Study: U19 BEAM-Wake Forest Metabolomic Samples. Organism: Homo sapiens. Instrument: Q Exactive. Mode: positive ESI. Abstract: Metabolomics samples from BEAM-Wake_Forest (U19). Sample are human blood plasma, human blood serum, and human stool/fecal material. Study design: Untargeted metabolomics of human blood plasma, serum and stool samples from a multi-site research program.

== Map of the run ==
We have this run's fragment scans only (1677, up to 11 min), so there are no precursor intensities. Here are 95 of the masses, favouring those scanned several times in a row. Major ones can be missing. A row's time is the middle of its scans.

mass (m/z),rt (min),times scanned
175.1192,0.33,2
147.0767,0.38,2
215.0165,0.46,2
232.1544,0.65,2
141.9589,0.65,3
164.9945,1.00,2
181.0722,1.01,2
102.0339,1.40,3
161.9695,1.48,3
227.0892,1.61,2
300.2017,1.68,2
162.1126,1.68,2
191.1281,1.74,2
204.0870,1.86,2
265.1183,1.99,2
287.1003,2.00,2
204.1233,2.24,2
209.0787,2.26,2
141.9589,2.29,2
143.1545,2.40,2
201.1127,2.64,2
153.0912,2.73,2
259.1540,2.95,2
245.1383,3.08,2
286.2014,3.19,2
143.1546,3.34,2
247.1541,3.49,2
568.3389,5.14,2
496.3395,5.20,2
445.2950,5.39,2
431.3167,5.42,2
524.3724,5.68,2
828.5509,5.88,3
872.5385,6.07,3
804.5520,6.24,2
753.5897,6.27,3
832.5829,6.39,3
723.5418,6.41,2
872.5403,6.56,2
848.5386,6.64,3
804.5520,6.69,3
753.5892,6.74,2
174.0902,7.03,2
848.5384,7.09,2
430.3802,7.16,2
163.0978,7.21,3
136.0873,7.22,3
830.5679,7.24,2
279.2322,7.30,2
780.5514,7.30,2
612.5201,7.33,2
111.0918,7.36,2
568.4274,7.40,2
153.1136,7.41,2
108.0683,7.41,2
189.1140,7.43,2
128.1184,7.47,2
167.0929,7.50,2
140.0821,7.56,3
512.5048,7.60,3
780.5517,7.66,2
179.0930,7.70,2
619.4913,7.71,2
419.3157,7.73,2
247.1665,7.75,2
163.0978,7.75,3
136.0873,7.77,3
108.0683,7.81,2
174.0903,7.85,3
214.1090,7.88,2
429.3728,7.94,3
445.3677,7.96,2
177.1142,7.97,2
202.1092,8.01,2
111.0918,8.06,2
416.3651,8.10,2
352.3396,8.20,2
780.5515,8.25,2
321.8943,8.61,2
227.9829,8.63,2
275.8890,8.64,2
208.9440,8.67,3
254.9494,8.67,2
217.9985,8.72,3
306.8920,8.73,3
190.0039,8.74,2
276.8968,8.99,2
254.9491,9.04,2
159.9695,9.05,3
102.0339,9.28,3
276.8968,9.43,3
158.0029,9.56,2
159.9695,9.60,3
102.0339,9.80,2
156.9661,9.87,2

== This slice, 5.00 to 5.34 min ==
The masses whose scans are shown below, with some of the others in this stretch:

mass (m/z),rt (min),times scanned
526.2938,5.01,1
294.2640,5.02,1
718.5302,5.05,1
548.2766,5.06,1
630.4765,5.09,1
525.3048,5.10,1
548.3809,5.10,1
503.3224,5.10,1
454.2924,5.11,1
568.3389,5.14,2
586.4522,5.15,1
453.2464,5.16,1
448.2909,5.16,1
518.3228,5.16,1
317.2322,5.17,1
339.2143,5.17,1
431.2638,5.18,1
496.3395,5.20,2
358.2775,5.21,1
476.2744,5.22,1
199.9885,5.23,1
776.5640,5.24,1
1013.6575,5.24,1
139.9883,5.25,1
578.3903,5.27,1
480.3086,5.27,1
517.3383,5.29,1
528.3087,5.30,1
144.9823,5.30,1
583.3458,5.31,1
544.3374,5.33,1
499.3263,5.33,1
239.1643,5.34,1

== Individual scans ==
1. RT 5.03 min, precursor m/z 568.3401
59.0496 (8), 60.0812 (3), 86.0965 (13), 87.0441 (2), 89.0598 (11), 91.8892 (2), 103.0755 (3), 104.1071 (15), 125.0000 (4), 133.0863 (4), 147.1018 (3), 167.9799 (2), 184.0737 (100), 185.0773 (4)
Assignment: Lipid: LPC 22:6 (C30H50NO7P, [M+H]+).
Fragment ions:
- m/z 59.0496 C3H7O+
- m/z 86.0965 C5H12N+
- m/z 104.1071 C5H14NO+
- m/z 125.0000 C2H6O4P+
- m/z 184.0737 C5H15NO4P+

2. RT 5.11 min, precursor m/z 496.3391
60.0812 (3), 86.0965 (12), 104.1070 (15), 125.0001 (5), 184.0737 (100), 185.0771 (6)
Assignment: LPC 16:0, C24H50NO7P, [M+H]+; lysophosphatidylcholine by its class-specific fragments.
Fragment ions:
- m/z 86.0965 C5H12N+
- m/z 104.1070 C5H14NO+
- m/z 125.0001 C2H6O4P+
- m/z 184.0737 C5H15NO4P+

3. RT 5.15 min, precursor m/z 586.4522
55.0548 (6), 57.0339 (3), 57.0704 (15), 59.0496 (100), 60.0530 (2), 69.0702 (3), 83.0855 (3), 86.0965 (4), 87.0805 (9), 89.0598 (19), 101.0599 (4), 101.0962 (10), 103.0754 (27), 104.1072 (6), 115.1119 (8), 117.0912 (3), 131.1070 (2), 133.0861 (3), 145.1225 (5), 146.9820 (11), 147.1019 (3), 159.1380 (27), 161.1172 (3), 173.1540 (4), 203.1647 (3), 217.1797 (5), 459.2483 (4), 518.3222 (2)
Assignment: Likely formula C29H60O10 ([M+NH4]+, ion C29H64NO10+). (p = 0.88). Class: Organooxygen compounds.
Fragment ions:
- m/z 55.0548 C4H7+
- m/z 57.0704 C4H9+
- m/z 59.0496 C3H7O+
- m/z 87.0805 C5H11O+
- m/z 89.0598 C4H9O2+
- m/z 101.0599 C5H9O2+
- m/z 101.0962 C6H13O+
- m/z 103.0754 C5H11O2+
- m/z 115.1119 C7H15O+
- m/z 145.1225 C8H17O2+
- m/z 159.1380 C9H19O2+
- m/z 173.1540 C10H21O2+
- m/z 217.1797 C12H25O3+

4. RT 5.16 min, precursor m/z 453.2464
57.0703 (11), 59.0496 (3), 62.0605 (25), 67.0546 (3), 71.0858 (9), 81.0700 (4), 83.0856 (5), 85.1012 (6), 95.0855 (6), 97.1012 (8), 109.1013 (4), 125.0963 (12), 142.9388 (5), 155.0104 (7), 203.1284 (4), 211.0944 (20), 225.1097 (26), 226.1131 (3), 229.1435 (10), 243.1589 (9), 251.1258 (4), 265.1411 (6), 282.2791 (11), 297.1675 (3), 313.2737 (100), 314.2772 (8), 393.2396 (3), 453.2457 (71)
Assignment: Likely formula C22H38O8 ([M+Na]+, ion C22H38NaO8+). Another ion of the same compound would help confirm this. (p = 0.92).
Fragment ions:
- m/z 57.0703 C4H9+
- m/z 71.0858 C5H11+
- m/z 81.0700 C6H9+
- m/z 83.0856 C6H11+
- m/z 85.1012 C6H13+
- m/z 95.0855 C7H11+
- m/z 97.1012 C7H13+
- m/z 125.0963 C8H13O+
- m/z 211.0944 C9H16NaO4+
- m/z 225.1097 C10H18NaO4+
- m/z 229.1435 C12H21O4+
- m/z 243.1589 C13H23O4+
- m/z 265.1411 C13H22NaO4+
- m/z 313.2737 C19H37O3+
- m/z 453.2457 C22H38NaO8+ precursor

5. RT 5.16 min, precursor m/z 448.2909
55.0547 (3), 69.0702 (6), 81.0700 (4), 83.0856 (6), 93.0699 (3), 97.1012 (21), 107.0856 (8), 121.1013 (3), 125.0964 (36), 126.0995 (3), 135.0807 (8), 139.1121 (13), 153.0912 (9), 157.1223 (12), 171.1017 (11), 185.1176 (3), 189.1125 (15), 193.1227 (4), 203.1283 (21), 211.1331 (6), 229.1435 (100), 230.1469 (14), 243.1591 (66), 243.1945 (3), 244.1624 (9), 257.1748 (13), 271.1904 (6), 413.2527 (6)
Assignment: Elutes with scan 4, and the two masses fit one molecule, C22H38O8, as [M+Na]+ there and [M+NH4]+ here. That would make the ion C22H42NO8+.
Fragment ions:
- m/z 69.0702 C5H9+
- m/z 83.0856 C6H11+
- m/z 97.1012 C7H13+
- m/z 107.0856 C8H11+
- m/z 125.0964 C8H13O+
- m/z 135.0807 C9H11O+
- m/z 139.1121 C9H15O+
- m/z 153.0912 C9H13O2+
- m/z 157.1223 C9H17O2+
- m/z 171.1017 C9H15O3+
- m/z 189.1125 C9H17O4+
- m/z 203.1283 C10H19O4+
- m/z 211.1331 C12H19O3+
- m/z 229.1435 C12H21O4+
- m/z 243.1591 C13H23O4+
- m/z 257.1748 C14H25O4+
- m/z 271.1904 C15H27O4+
- m/z 413.2527 C22H37O7+ loss of H2O + NH3

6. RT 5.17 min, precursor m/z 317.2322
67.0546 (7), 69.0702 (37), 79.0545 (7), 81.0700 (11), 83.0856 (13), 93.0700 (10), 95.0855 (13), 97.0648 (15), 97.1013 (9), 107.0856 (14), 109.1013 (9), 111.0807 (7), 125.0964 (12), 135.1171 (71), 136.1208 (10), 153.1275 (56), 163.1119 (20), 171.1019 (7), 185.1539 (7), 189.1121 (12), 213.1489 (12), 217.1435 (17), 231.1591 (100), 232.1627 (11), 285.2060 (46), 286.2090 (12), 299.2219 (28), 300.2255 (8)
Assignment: Likely formula C17H32O5 ([M+H]+, ion C17H33O5+). (p = 0.99).
Possible structures for C17H32O5 [M+H]+ (probability):
- 0.07 CC(C)(CO)COC(=O)CCCCCCCCCCC(=O)O (in silico)
- 0.04 COC(=O)CCCCCCCCCC(=O)OCC(C)(C)CO (in silico)
- 0.89 something else
Fragment ions:
- m/z 67.0546 C5H7+
- m/z 69.0702 C5H9+
- m/z 79.0545 C6H7+
- m/z 81.0700 C6H9+
- m/z 83.0856 C6H11+
- m/z 93.0700 C7H9+
- m/z 95.0855 C7H11+
- m/z 97.0648 C6H9O+
- m/z 97.1013 C7H13+
- m/z 107.0856 C8H11+
- m/z 109.1013 C8H13+
- m/z 111.0807 C7H11O+
- m/z 125.0964 C8H13O+
- m/z 135.1171 C10H15+
- m/z 153.1275 C10H17O+
- m/z 163.1119 C11H15O+
- m/z 171.1019 C9H15O3+
- m/z 185.1539 C11H21O2+
- m/z 189.1121 C9H17O4+
- m/z 213.1489 C12H21O3+
- m/z 217.1435 C11H21O4+
- m/z 231.1591 C12H23O4+ loss of C5H10O
- m/z 285.2060 C16H29O4+ loss of CH4O
- m/z 299.2219 C17H31O4+ loss of H2O

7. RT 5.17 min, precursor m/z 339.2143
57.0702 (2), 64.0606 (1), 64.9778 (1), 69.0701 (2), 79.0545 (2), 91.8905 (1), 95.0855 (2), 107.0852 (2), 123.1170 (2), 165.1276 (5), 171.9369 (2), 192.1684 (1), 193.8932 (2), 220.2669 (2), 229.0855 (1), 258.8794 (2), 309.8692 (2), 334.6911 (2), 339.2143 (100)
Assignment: Comes out with scan 6, and the two masses fit one molecule, C17H32O5, as [M+H]+ there and [M+Na]+ here. So this ion is probably C17H32NaO5+.
Fragment ions:
- m/z 57.0702 C4H9+
- m/z 69.0701 C5H9+
- m/z 79.0545 C6H7+
- m/z 95.0855 C7H11+
- m/z 107.0852 C8H11+
- m/z 123.1170 C9H15+
- m/z 165.1276 C11H17O+
- m/z 339.2143 C17H32NaO5+ precursor

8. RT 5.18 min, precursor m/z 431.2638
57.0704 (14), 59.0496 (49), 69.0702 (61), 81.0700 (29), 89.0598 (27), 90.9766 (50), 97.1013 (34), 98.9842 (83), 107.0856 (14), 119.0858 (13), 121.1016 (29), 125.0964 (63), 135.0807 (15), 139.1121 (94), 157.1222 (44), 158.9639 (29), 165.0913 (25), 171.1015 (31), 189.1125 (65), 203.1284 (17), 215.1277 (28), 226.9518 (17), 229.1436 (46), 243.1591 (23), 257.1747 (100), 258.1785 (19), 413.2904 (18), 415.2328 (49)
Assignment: Comes out with scan 4, and together they fit one molecule, C22H38O8, as [M+Na]+ there and [M+H]+ here. The ion is then C22H39O8+.
Fragment ions:
- m/z 57.0704 C4H9+
- m/z 59.0496 C3H7O+
- m/z 69.0702 C5H9+
- m/z 81.0700 C6H9+
- m/z 89.0598 C4H9O2+
- m/z 97.1013 C7H13+
- m/z 107.0856 C8H11+
- m/z 119.0858 C9H11+
- m/z 121.1016 C9H13+
- m/z 125.0964 C8H13O+
- m/z 135.0807 C9H11O+
- m/z 139.1121 C9H15O+
- m/z 157.1222 C9H17O2+
- m/z 165.0913 C10H13O2+
- m/z 171.1015 C9H15O3+
- m/z 189.1125 C9H17O4+
- m/z 203.1284 C10H19O4+
- m/z 215.1277 C11H19O4+
- m/z 229.1436 C12H21O4+
- m/z 243.1591 C13H23O4+
- m/z 257.1747 C14H25O4+
- m/z 415.2328 C21H35O8+ loss of CH4

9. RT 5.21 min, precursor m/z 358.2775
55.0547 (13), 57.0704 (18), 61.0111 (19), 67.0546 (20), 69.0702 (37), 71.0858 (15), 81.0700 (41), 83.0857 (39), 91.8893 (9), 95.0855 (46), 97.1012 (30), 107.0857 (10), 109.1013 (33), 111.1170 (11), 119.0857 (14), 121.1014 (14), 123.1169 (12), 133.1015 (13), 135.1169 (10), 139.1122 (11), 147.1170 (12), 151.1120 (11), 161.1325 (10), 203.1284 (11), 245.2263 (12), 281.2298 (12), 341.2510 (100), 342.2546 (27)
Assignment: Best ion formula, uncertain: C20H40NO2S+. Another ion of the same compound would help confirm this. (p = 0.87).
Fragment ions:
- m/z 55.0547 C4H7+
- m/z 57.0704 C4H9+
- m/z 61.0111 C2H5S+
- m/z 67.0546 C5H7+
- m/z 69.0702 C5H9+
- m/z 71.0858 C5H11+
- m/z 81.0700 C6H9+
- m/z 83.0857 C6H11+
- m/z 95.0855 C7H11+
- m/z 97.1012 C7H13+
- m/z 107.0857 C8H11+
- m/z 109.1013 C8H13+
- m/z 111.1170 C8H15+
- m/z 119.0857 C9H11+
- m/z 121.1014 C9H13+
- m/z 123.1169 C9H15+
- m/z 133.1015 C10H13+
- m/z 135.1169 C10H15+
- m/z 139.1122 C9H15O+
- m/z 147.1170 C11H15+
- m/z 151.1120 C10H15O+
- m/z 161.1325 C12H17+
- m/z 245.2263 C18H29+
- m/z 281.2298 C18H33S+ loss of C2H7NO2
- m/z 341.2510 C20H37O2S+ loss of NH3

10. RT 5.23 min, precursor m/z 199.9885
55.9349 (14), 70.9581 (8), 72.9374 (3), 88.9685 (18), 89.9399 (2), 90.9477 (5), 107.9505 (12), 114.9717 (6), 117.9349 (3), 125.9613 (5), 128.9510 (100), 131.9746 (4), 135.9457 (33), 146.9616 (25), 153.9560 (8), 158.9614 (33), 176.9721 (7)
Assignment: Likely inorganic or metal-containing ion. (p = 0.80)

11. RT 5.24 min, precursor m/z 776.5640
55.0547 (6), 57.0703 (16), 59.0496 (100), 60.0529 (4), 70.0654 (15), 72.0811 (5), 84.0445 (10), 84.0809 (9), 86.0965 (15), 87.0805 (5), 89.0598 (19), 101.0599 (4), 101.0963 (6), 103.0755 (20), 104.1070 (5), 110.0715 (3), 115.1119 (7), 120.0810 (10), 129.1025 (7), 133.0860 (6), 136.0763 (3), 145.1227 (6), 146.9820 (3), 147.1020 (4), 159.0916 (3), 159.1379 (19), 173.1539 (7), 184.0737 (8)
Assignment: By mass alone: 173.1539 C10H21O2+, 159.1379 C9H19O2+, 145.1227 C8H17O2+, 133.0860 C6H13O3+, 129.1025 C6H13N2O+, 120.0810 C8H10N+, 115.1119 C7H15O+, 104.1070 C5H14NO+, 103.0755 C5H11O2+, 101.0963 C6H13O+, 89.0598 C4H9O2+, 86.0965 C5H12N+, 84.0809 C5H10N+, 84.0445 C4H6NO+, 70.0654 C4H8N+, 59.0496 C3H7O+, 57.0703 C4H9+, 55.0547 C4H7+. Formula: undetermined. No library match.

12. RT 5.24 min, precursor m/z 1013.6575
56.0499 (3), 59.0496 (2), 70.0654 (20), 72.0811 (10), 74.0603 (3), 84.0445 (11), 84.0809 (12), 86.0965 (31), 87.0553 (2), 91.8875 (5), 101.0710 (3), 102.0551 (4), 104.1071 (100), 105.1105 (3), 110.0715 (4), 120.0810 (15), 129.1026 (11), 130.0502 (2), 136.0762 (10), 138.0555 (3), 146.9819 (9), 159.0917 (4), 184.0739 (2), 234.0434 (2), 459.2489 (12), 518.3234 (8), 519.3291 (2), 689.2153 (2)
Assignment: Elutes with scan 2, and the two masses fit one molecule, C24H50NO7P, as [M+H]+ there and [2M+Na]+ here. That would make the ion C48H100N2NaO14P2+.
Fragment ions:
- m/z 70.0654 C4H8N+
- m/z 72.0811 C4H10N+
- m/z 84.0445 C4H6NO+
- m/z 84.0809 C5H10N+
- m/z 86.0965 C5H12N+
- m/z 104.1071 C5H14NO+
- m/z 120.0810 C8H10N+
- m/z 129.1026 C6H13N2O+
- m/z 136.0762 C8H10NO+
- m/z 146.9819 C2H5NaO4P+

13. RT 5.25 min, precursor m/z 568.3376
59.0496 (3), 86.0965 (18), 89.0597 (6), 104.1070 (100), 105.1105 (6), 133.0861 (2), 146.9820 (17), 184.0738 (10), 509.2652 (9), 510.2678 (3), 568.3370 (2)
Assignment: Likely formula C28H52NO7P ([M+Na]+, ion C28H52NNaO7P+). (p = 0.90). Class: Glycerophospholipids.
Fragment ions:
- m/z 86.0965 C5H12N+
- m/z 104.1070 C5H14NO+
- m/z 146.9820 C2H5NaO4P+
- m/z 509.2652 C25H43NaO7P+ loss of C3H9N
- m/z 568.3370 C28H52NNaO7P+ precursor

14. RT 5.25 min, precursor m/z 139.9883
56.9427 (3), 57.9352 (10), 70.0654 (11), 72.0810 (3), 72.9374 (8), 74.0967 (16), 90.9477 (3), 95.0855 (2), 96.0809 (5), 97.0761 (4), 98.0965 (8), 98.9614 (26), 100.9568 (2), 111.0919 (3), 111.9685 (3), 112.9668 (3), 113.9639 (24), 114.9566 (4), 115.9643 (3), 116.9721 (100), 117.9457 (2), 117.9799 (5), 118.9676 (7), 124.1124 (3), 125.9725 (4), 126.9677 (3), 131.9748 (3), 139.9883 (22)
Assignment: Likely inorganic or metal-containing ion. (p = 0.80)

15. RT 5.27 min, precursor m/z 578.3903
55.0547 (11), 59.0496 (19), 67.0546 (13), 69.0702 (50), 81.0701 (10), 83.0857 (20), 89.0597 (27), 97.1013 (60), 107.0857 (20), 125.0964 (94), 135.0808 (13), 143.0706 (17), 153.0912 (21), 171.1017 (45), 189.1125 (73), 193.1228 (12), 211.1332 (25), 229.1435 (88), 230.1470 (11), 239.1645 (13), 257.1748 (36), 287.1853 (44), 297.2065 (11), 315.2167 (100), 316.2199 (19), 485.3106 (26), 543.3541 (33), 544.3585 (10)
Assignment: Best ion formula, uncertain: C29H56NO10+. (p = 0.70).
Fragment ions:
- m/z 55.0547 C4H7+
- m/z 59.0496 C3H7O+
- m/z 67.0546 C5H7+
- m/z 69.0702 C5H9+
- m/z 81.0701 C6H9+
- m/z 83.0857 C6H11+
- m/z 89.0597 C4H9O2+
- m/z 97.1013 C7H13+
- m/z 107.0857 C8H11+
- m/z 125.0964 C8H13O+
- m/z 135.0808 C9H11O+
- m/z 143.0706 C7H11O3+
- m/z 153.0912 C9H13O2+
- m/z 171.1017 C9H15O3+
- m/z 189.1125 C9H17O4+
- m/z 193.1228 C12H17O2+
- m/z 211.1332 C12H19O3+
- m/z 229.1435 C12H21O4+
- m/z 239.1645 C14H23O3+
- m/z 257.1748 C14H25O4+
- m/z 287.1853 C15H27O5+
- m/z 297.2065 C17H29O4+
- m/z 315.2167 C17H31O5+
- m/z 485.3106 C26H45O8+
- m/z 543.3541 C29H51O9+ loss of H2O + NH3

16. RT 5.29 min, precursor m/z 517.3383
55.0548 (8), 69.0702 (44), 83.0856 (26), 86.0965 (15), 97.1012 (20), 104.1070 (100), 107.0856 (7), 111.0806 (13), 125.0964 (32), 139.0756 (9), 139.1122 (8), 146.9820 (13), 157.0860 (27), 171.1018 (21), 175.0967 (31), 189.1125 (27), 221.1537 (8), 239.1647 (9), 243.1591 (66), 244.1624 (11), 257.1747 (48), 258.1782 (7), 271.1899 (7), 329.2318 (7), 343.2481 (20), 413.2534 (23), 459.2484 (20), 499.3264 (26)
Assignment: By mass alone: 171.1018 C9H15O3+, 157.0860 C8H13O3+, 139.1122 C9H15O+, 139.0756 C8H11O2+, 125.0964 C8H13O+, 111.0806 C7H11O+, 107.0856 C8H11+, 104.1070 C5H14NO+, 97.1012 C7H13+, 86.0965 C5H12N+, 83.0856 C6H11+, 69.0702 C5H9+, 55.0548 C4H7+. Candidate ion formulas, none certain: C28H45N4O5+, score 0.34. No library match.

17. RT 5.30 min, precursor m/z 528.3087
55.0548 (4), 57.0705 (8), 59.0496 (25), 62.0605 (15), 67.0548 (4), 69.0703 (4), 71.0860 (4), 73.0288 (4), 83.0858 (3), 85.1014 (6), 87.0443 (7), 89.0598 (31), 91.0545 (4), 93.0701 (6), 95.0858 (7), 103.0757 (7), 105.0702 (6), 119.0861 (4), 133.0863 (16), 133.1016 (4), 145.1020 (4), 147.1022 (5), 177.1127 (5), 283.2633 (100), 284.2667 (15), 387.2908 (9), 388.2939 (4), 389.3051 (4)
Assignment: A weak lead: LPE 22:5, C27H46NO7P, [M+H]+. This scan alone may not settle the call. (p = 0.54).
Fragment ions:
- m/z 55.0548 C4H7+
- m/z 57.0705 C4H9+
- m/z 59.0496 C3H7O+
- m/z 62.0605 C2H8NO+
- m/z 67.0548 C5H7+
- m/z 69.0703 C5H9+
- m/z 71.0860 C5H11+
- m/z 85.1014 C6H13+
- m/z 87.0443 C4H7O2+
- m/z 93.0701 C7H9+
- m/z 95.0858 C7H11+
- m/z 103.0757 C5H11O2+
- m/z 105.0702 C8H9+
- m/z 119.0861 C9H11+
- m/z 133.1016 C10H13+
- m/z 145.1020 C11H13+
- m/z 147.1022 C7H15O3+
- m/z 283.2633 C18H35O2+
- m/z 387.2908 C25H39O3+

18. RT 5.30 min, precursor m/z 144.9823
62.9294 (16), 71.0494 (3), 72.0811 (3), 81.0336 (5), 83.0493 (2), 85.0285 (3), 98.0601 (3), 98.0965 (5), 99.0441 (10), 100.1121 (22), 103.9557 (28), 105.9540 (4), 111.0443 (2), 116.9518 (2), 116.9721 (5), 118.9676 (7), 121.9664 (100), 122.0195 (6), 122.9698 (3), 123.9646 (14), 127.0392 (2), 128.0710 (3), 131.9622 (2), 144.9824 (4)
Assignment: Likely inorganic or metal-containing ion. (p = 0.80)

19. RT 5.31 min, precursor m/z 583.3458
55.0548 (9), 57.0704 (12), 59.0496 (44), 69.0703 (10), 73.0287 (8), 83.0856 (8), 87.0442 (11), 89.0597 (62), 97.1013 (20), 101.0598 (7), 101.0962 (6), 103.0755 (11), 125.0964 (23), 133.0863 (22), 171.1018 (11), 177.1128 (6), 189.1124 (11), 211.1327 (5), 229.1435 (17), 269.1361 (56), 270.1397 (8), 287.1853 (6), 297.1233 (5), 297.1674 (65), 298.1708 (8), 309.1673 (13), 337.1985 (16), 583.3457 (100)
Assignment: Likely formula C29H52O10 ([M+Na]+, ion C29H52NaO10+). (p = 0.92).
Fragment ions:
- m/z 55.0548 C4H7+
- m/z 57.0704 C4H9+
- m/z 59.0496 C3H7O+
- m/z 69.0703 C5H9+
- m/z 73.0287 C3H5O2+
- m/z 83.0856 C6H11+
- m/z 87.0442 C4H7O2+
- m/z 89.0597 C4H9O2+
- m/z 97.1013 C7H13+
- m/z 101.0598 C5H9O2+
- m/z 101.0962 C6H13O+
- m/z 103.0755 C5H11O2+
- m/z 125.0964 C8H13O+
- m/z 133.0863 C6H13O3+
- m/z 171.1018 C9H15O3+
- m/z 177.1128 C8H17O4+
- m/z 189.1124 C9H17O4+
- m/z 211.1327 C12H19O3+
- m/z 229.1435 C12H21O4+
- m/z 269.1361 C12H22NaO5+
- m/z 287.1853 C15H27O5+
- m/z 297.1674 C14H26NaO5+
- m/z 309.1673 C15H26NaO5+
- m/z 337.1985 C17H30NaO5+
- m/z 583.3457 C29H52NaO10+ precursor

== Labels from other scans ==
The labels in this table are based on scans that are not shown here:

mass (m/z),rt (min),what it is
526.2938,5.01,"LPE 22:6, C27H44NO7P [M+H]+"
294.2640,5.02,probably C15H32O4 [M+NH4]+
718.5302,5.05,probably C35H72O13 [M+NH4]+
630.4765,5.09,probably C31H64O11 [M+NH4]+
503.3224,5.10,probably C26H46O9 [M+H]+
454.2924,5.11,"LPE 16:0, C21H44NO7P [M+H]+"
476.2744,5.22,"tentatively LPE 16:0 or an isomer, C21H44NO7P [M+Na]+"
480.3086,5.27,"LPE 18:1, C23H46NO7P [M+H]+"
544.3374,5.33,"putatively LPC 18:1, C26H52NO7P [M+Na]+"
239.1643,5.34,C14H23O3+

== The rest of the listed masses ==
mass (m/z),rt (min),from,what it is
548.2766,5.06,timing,probably [M+Na]+ of the molecule that gives 526.2938 (LPE 22:6)
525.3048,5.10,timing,probably [M+Na]+ of the molecule that gives 503.3224 (C26H46O9)
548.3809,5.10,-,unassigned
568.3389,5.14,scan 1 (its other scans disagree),"LPC 22:6, C30H50NO7P [M+H]+"
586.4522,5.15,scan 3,probably C29H60O10 [M+NH4]+
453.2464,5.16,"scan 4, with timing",probably [M+Na]+ of the molecule that gives 448.2909 (C22H38O8)
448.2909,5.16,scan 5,probably C22H38O8 [M+NH4]+
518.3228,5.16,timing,probably [M+Na]+ of the molecule that gives 496.3395 (LPC 16:0)
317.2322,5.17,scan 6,probably C17H32O5 [M+H]+
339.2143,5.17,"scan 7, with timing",probably [M+Na]+ of the molecule that gives 317.2322 (C17H32O5)
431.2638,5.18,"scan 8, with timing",probably [M+H]+ of the molecule that gives 448.2909 (C22H38O8)
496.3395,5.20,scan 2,"LPC 16:0, C24H50NO7P [M+H]+"
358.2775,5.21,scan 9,tentatively C20H40NO2S+
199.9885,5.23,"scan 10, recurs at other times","probably an inorganic or metal-containing ion (perhaps background, or a peak's tail)"
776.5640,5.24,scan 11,unassigned
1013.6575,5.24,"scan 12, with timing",probably [2M+Na]+ of the molecule that gives 496.3395 (LPC 16:0)
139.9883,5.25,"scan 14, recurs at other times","probably an inorganic or metal-containing ion (perhaps background, or a peak's tail)"
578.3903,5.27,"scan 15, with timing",probably [M+NH4]+ of the molecule that gives 583.3458 (C29H52O10)
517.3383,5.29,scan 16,unassigned
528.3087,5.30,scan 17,"tentatively LPE 22:5, C27H46NO7P [M+H]+"
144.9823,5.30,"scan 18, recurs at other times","probably an inorganic or metal-containing ion (perhaps background, or a peak's tail)"
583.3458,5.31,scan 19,probably C29H52O10 [M+Na]+
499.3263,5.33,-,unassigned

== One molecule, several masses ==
- At 5.01 min, 2 masses probably come from one molecule, LPE 22:6 (C27H44NO7P): 526.2938 [M+H]+ and 548.2766 [M+Na]+.
- At 5.10 min, 2 masses probably come from one molecule, C26H46O9: 503.3224 [M+H]+ and 525.3048 [M+Na]+.
- At 5.16 min, 3 masses probably come from one molecule, C22H38O8: 448.2909 [M+NH4]+, 431.2638 [M+H]+ and 453.2464 [M+Na]+.
- At 5.17 min, 2 masses probably come from one molecule, C17H32O5: 317.2322 [M+H]+ and 339.2143 [M+Na]+.
- At 5.20 min, 3 masses probably come from one molecule, LPC 16:0 (C24H50NO7P): 496.3395 [M+H]+, 518.3228 [M+Na]+ and 1013.6575 [2M+Na]+.
- At 5.31 min, 2 masses probably come from one molecule, C29H52O10: 583.3458 [M+Na]+ and 578.3903 [M+NH4]+.